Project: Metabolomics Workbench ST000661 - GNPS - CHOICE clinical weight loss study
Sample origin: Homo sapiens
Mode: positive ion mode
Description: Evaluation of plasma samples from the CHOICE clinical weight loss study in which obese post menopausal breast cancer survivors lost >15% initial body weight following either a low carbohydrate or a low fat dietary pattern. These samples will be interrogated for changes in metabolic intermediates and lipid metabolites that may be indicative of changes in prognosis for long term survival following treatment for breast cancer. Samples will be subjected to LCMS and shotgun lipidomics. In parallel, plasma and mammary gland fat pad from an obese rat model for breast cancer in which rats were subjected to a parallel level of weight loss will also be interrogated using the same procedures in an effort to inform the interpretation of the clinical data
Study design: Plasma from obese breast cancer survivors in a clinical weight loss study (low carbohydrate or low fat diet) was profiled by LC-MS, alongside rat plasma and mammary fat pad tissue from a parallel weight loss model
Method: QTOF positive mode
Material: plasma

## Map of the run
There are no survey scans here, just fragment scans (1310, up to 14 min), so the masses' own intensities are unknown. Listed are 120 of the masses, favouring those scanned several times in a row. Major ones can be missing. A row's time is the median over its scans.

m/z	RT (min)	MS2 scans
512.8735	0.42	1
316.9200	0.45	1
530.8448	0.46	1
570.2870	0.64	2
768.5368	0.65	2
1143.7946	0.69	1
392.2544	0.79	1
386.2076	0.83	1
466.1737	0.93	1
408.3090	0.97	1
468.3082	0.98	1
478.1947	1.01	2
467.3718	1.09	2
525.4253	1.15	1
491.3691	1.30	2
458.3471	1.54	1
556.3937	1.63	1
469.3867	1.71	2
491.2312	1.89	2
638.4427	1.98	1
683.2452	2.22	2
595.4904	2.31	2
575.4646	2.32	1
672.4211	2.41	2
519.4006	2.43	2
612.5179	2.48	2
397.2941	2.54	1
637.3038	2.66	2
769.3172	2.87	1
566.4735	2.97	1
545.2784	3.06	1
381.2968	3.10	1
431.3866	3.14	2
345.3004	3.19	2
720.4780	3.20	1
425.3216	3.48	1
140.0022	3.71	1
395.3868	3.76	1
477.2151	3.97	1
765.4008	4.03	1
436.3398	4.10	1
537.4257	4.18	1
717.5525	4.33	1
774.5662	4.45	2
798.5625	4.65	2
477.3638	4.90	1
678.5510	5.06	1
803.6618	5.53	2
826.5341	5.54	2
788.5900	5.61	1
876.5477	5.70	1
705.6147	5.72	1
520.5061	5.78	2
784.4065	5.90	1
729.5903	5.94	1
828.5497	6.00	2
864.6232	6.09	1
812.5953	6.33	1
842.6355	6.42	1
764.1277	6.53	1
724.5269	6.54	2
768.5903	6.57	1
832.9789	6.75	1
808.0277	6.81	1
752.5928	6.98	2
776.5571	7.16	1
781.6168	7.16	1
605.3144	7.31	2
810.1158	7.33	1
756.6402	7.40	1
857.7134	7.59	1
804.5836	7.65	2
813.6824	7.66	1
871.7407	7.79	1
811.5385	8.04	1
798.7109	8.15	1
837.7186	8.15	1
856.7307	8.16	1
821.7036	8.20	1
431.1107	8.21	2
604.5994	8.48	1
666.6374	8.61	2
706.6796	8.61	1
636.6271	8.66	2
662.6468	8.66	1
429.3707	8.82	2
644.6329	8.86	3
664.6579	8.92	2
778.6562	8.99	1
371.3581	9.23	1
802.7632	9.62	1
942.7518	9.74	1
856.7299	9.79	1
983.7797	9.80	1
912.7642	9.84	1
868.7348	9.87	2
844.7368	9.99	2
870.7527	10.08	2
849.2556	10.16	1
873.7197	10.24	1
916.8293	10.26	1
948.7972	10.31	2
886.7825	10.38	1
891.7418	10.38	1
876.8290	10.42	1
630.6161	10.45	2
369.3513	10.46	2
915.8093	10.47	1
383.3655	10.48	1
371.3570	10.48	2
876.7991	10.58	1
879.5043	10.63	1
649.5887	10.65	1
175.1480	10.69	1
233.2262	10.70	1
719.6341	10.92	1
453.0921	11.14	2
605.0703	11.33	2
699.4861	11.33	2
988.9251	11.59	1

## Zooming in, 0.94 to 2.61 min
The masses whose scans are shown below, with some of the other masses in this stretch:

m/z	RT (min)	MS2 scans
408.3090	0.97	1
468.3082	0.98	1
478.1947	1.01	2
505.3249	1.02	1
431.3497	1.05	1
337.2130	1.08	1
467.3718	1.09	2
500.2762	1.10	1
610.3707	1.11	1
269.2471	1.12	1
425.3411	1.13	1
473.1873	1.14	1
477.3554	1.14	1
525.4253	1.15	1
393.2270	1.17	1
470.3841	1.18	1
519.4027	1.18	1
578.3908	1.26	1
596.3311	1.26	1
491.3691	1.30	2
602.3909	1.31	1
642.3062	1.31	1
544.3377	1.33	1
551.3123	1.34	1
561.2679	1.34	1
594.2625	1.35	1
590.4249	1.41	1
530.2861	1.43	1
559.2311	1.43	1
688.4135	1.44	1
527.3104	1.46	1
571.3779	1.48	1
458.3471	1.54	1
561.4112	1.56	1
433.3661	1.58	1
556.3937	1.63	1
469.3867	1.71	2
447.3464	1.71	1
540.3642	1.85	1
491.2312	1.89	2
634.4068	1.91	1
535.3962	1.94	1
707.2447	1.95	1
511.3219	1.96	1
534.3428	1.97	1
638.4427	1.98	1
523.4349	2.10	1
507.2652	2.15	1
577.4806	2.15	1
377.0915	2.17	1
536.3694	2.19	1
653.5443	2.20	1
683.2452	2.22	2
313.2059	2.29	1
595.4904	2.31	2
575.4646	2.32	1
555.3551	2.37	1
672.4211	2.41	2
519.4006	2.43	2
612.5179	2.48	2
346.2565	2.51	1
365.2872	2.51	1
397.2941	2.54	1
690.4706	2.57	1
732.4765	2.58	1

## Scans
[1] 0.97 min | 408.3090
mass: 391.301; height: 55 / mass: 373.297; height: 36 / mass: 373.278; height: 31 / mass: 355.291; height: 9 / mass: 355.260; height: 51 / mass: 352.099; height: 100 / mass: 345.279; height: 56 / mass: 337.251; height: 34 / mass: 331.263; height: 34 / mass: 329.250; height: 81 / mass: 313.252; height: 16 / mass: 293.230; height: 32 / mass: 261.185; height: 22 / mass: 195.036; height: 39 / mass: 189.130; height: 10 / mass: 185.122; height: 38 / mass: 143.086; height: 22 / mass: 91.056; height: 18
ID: Tentative composition C24H42NO4+.

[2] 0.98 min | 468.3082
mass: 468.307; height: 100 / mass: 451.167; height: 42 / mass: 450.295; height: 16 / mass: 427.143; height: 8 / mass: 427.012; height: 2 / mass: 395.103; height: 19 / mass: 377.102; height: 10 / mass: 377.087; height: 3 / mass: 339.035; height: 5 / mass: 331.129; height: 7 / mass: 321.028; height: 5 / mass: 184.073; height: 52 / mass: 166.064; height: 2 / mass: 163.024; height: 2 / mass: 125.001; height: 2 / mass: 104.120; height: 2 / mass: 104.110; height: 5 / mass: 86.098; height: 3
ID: Tentative composition C22H47NO7P+. This scan alone may not settle the call.

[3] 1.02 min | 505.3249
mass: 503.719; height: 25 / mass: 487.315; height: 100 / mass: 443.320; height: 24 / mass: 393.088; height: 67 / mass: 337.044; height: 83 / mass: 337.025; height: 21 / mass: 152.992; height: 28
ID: Tentatively dipyridamole, OCCN(CCO)c1nc(N2CCCCC2)c2nc(N(CCO)CCO)nc(N3CCCCC3)c2n1 (C24H40N8O4, [M+H]+).

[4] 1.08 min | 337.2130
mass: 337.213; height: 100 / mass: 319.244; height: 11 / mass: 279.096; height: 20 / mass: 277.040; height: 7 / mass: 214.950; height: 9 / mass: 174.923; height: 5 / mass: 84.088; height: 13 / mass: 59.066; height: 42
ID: Tentative composition C18H34KO3+. This ion alone may not settle the call.

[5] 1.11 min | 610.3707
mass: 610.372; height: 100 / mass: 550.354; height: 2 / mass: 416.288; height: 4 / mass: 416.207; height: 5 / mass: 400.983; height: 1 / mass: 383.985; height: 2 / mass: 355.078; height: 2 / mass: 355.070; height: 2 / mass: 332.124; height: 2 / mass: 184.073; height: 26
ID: Tentative composition C29H57NO10P+.
Peaks: m/z 355.078 C12H20O10P+ | m/z 610.372 C29H57NO10P+ (precursor)

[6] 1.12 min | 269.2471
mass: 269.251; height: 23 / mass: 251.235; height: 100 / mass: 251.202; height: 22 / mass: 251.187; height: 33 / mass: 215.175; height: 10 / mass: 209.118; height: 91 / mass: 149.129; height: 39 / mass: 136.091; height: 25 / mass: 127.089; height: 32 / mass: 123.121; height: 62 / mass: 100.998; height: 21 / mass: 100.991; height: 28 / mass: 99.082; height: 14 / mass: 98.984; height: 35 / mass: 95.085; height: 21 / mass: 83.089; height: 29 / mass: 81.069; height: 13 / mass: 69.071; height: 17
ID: Tentative composition C17H33O2+.

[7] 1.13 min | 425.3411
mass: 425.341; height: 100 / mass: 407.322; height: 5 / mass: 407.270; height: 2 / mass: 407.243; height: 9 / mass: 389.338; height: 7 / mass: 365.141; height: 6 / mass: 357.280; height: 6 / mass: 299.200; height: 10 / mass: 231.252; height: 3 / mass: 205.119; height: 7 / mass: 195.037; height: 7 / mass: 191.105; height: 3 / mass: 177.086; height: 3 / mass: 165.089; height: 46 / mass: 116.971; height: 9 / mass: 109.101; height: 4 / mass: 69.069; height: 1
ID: Tentative composition C29H45O2+.

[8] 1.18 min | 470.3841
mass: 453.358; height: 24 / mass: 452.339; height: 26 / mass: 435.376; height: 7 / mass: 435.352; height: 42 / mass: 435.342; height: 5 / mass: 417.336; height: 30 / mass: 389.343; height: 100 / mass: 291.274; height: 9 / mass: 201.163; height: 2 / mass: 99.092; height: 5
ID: Tentative composition C27H52NO5+. This scan alone may not settle the call.
Peaks: m/z 389.343 C26H45O2+ | m/z 417.336 C27H45O3+ (2 H2O + NH3 lost) | m/z 453.358 C27H49O5+ (NH3 lost)

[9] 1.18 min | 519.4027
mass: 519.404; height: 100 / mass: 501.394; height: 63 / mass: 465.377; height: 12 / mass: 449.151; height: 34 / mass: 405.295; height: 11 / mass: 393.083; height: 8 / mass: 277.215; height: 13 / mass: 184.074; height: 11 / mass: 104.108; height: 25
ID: Tentative composition C32H55O5+. This ion alone may not settle the call.

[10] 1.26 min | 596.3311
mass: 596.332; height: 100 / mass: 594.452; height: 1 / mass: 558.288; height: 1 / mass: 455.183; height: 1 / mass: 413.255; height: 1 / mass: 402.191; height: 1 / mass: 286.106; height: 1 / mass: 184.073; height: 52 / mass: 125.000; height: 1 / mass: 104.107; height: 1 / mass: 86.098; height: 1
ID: Formula candidates: C29H52NNaO8P+ 0.16; C31H51NO8P+ 0.09. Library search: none.

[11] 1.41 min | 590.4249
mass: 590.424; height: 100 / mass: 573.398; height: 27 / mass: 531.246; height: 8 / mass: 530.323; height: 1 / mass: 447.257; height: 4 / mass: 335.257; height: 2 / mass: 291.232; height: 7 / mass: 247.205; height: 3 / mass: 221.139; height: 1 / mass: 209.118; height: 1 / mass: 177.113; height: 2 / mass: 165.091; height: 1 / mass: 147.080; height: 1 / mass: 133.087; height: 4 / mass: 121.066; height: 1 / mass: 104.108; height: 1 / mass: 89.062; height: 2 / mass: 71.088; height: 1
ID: Tentative composition C31H60NO9+. This scan alone may not settle the call.

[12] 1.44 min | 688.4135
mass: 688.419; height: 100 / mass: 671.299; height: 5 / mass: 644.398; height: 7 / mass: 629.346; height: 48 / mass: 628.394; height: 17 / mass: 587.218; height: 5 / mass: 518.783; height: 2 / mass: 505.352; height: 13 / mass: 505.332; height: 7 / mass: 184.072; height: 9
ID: Likely the lipid PC 25:1;O2 (C33H64NO10P, [M+Na]+).
Peaks: m/z 628.394 C31H60NNaO8P+ (C2H4O2 lost) | m/z 629.346 C30H55NaO10P+ (C3H9N lost) | m/z 688.419 C33H64NNaO10P+ (precursor)

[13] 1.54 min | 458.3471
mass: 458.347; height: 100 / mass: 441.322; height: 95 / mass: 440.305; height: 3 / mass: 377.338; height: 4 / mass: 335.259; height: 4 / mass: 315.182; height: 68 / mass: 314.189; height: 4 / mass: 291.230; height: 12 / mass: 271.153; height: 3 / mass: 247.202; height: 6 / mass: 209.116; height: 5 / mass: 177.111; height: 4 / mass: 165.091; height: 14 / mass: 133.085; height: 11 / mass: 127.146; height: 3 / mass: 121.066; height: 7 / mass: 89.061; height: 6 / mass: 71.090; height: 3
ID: Tentatively CCCCCCC(C)(C)c1ccc(OCCOCCOCCOCCOCCO)cc1 or a related isomer (C25H44O6, [M+NH4]+). Class: Benzene and substituted derivatives. This scan alone may not settle the call.
Candidates for C25H44O6 [M+NH4]+, with the chance of each: CCCCCCC(C)(C)c1ccc(OCCOCCOCCOCCOCCO)cc1: 32% | CCCCCCCCCc1ccc(OCCOCCOCCOCCOCCO)cc1: 9% | CCC(C)CCC(CC)c1ccc(OCCOCCOCCOCCOCCO)cc1: 3% | something else: 56%
Peaks: m/z 165.091 C10H13O2+ | m/z 315.182 C16H27O6+ (C9H21N lost) | m/z 441.322 C25H45O6+ (NH3 lost) | m/z 458.347 C25H48NO6+ (precursor)

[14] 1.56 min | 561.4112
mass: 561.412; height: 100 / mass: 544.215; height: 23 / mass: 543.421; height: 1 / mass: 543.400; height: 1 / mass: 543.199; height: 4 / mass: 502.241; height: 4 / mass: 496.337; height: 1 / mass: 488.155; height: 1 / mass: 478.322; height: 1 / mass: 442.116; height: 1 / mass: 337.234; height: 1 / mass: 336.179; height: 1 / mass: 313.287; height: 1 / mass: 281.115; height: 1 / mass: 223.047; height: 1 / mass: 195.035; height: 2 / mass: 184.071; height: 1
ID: Tentative composition C32H58NaO6+. This ion alone may not settle the call.

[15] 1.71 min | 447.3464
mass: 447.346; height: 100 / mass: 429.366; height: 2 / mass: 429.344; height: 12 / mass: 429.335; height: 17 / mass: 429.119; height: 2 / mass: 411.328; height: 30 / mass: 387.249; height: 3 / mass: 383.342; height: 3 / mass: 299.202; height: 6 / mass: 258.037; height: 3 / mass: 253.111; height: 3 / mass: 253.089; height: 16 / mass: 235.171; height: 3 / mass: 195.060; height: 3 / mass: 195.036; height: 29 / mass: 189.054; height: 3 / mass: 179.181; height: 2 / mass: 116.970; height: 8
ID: Tentative composition C28H47O4+.

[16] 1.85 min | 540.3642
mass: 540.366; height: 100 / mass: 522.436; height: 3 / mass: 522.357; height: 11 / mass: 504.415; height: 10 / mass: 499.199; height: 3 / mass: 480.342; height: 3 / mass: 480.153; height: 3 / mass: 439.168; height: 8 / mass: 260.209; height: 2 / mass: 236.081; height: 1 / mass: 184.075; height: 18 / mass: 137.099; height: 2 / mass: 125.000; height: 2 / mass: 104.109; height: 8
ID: Composition C26H55NO8P+; not identified further. This scan alone may not settle the call.

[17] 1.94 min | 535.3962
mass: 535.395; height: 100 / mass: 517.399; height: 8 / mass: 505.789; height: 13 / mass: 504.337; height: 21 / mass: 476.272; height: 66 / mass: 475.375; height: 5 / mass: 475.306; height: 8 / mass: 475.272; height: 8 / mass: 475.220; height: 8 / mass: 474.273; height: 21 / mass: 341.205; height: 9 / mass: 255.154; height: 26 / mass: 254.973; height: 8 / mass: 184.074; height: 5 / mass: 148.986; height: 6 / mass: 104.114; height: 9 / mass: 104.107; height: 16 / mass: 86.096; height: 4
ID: Low-mass fragments fit 104.107 C5H14NO+, 86.096 C5H12N+. Often a marker: 104.107 (choline); isomers are possible. No confident formula. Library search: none.

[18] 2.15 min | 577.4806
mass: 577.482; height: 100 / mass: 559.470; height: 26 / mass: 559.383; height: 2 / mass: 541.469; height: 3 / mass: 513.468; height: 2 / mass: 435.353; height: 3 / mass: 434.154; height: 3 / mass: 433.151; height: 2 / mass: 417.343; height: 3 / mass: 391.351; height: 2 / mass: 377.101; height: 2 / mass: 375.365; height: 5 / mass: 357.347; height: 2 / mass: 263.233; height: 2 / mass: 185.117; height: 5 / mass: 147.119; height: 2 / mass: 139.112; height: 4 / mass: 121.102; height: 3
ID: Tentative composition C36H65O5+.
Peaks: m/z 121.102 C9H13+ | m/z 139.112 C9H15O+ | m/z 185.117 C10H17O3+ | m/z 375.365 C26H47O+ | m/z 513.468 C35H61O2+ (CH2O2 + H2O lost) | m/z 559.470 C36H63O4+ (H2O lost) | m/z 577.482 C36H65O5+ (precursor)

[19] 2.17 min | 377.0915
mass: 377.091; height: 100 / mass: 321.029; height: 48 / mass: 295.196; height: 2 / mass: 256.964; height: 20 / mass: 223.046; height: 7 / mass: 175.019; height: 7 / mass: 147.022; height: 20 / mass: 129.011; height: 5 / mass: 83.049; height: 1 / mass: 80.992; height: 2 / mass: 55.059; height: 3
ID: Reads as iron adduct ion (FeC17H23NO5+). This scan alone may not settle the call.

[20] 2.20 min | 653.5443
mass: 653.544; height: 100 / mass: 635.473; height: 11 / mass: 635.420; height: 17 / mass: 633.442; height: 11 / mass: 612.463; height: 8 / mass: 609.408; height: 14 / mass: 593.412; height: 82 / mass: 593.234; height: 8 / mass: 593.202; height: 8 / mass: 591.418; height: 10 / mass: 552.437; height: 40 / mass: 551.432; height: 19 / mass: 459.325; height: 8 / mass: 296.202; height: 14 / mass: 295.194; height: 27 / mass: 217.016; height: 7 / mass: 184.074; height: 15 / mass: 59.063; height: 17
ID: Tentative composition C38H73N2O6+. This ion alone may not settle the call.

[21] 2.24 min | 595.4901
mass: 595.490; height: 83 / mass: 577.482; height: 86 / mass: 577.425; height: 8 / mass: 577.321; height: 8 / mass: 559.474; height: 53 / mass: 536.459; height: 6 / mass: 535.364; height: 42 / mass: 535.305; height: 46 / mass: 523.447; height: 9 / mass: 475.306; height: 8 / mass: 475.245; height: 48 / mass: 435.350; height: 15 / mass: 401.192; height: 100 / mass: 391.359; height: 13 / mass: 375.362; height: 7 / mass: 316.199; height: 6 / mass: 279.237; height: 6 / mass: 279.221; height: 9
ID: Tentative composition C36H67O6+. This scan alone may not settle the call.

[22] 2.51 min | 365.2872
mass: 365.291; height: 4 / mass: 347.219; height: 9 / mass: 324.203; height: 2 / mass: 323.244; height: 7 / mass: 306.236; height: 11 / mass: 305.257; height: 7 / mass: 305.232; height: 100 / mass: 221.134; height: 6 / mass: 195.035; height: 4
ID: Formula candidates: C19H41O6+ 0.14. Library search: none.

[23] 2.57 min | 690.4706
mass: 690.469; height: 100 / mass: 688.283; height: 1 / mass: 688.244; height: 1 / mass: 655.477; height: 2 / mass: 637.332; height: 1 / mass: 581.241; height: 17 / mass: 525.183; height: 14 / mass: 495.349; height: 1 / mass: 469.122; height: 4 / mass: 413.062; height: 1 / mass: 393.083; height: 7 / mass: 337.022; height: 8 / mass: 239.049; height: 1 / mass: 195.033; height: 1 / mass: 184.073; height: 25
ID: Tentative composition C36H69NO9P+.

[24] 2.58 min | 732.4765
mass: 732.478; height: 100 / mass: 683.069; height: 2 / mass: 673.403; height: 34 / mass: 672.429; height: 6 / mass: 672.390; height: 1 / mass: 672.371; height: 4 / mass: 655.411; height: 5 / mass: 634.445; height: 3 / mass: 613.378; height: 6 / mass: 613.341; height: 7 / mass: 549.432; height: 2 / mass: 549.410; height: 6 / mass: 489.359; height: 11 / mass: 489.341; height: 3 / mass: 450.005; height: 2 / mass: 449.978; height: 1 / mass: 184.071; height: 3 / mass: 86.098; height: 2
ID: Tentative composition C38H71NO10P+. This scan alone may not settle the call.

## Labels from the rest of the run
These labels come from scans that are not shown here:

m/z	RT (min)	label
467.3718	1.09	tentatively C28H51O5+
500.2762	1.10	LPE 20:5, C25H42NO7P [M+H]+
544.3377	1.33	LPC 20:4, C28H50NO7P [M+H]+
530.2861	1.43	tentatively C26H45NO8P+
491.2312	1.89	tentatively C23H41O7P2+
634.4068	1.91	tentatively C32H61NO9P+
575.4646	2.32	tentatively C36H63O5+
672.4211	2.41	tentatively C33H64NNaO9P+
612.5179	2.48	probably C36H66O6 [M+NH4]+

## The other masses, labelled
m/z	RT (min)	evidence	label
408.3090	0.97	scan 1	tentatively C24H42NO4+
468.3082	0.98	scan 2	tentatively C22H47NO7P+
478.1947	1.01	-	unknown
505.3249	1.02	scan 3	tentatively dipyridamole, C24H40N8O4 [M+H]+
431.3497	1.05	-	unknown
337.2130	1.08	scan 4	tentatively C18H34KO3+
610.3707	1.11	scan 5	tentatively C29H57NO10P+
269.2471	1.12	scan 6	tentatively C17H33O2+
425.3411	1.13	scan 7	tentatively C29H45O2+
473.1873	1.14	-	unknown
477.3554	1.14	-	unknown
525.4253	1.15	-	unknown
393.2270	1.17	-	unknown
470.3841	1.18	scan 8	tentatively C27H52NO5+
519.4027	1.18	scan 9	tentatively C32H55O5+
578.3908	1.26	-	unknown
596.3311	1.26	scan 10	unknown
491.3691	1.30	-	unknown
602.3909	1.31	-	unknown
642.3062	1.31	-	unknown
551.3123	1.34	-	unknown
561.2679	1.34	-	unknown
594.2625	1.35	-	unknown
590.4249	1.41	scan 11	tentatively C31H60NO9+
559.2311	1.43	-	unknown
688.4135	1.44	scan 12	likely PC 25:1;O2, C33H64NO10P [M+Na]+
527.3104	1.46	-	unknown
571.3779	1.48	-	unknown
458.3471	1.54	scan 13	tentatively CCCCCCC(C)(C)c1ccc(OCCOCCOCCOCCOCCO)cc1 or an isomer, C25H44O6 [M+NH4]+, usually a lab contaminant
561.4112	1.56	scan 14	tentatively C32H58NaO6+
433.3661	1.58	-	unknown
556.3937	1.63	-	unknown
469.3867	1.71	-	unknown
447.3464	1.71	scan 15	tentatively C28H47O4+
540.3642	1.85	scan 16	probably C26H55NO8P+
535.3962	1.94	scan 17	unknown
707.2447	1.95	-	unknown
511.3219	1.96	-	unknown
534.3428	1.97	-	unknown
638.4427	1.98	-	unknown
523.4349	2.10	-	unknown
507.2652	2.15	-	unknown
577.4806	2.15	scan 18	tentatively C36H65O5+
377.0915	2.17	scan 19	probably an iron adduct ion
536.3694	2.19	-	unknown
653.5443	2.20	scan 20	tentatively C38H73N2O6+
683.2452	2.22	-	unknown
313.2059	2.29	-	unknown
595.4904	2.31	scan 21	tentatively C36H67O6+
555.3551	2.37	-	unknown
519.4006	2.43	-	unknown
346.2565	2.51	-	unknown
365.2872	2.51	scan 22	unknown
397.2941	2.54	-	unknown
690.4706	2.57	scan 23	tentatively C36H69NO9P+
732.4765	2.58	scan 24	tentatively C38H71NO10P+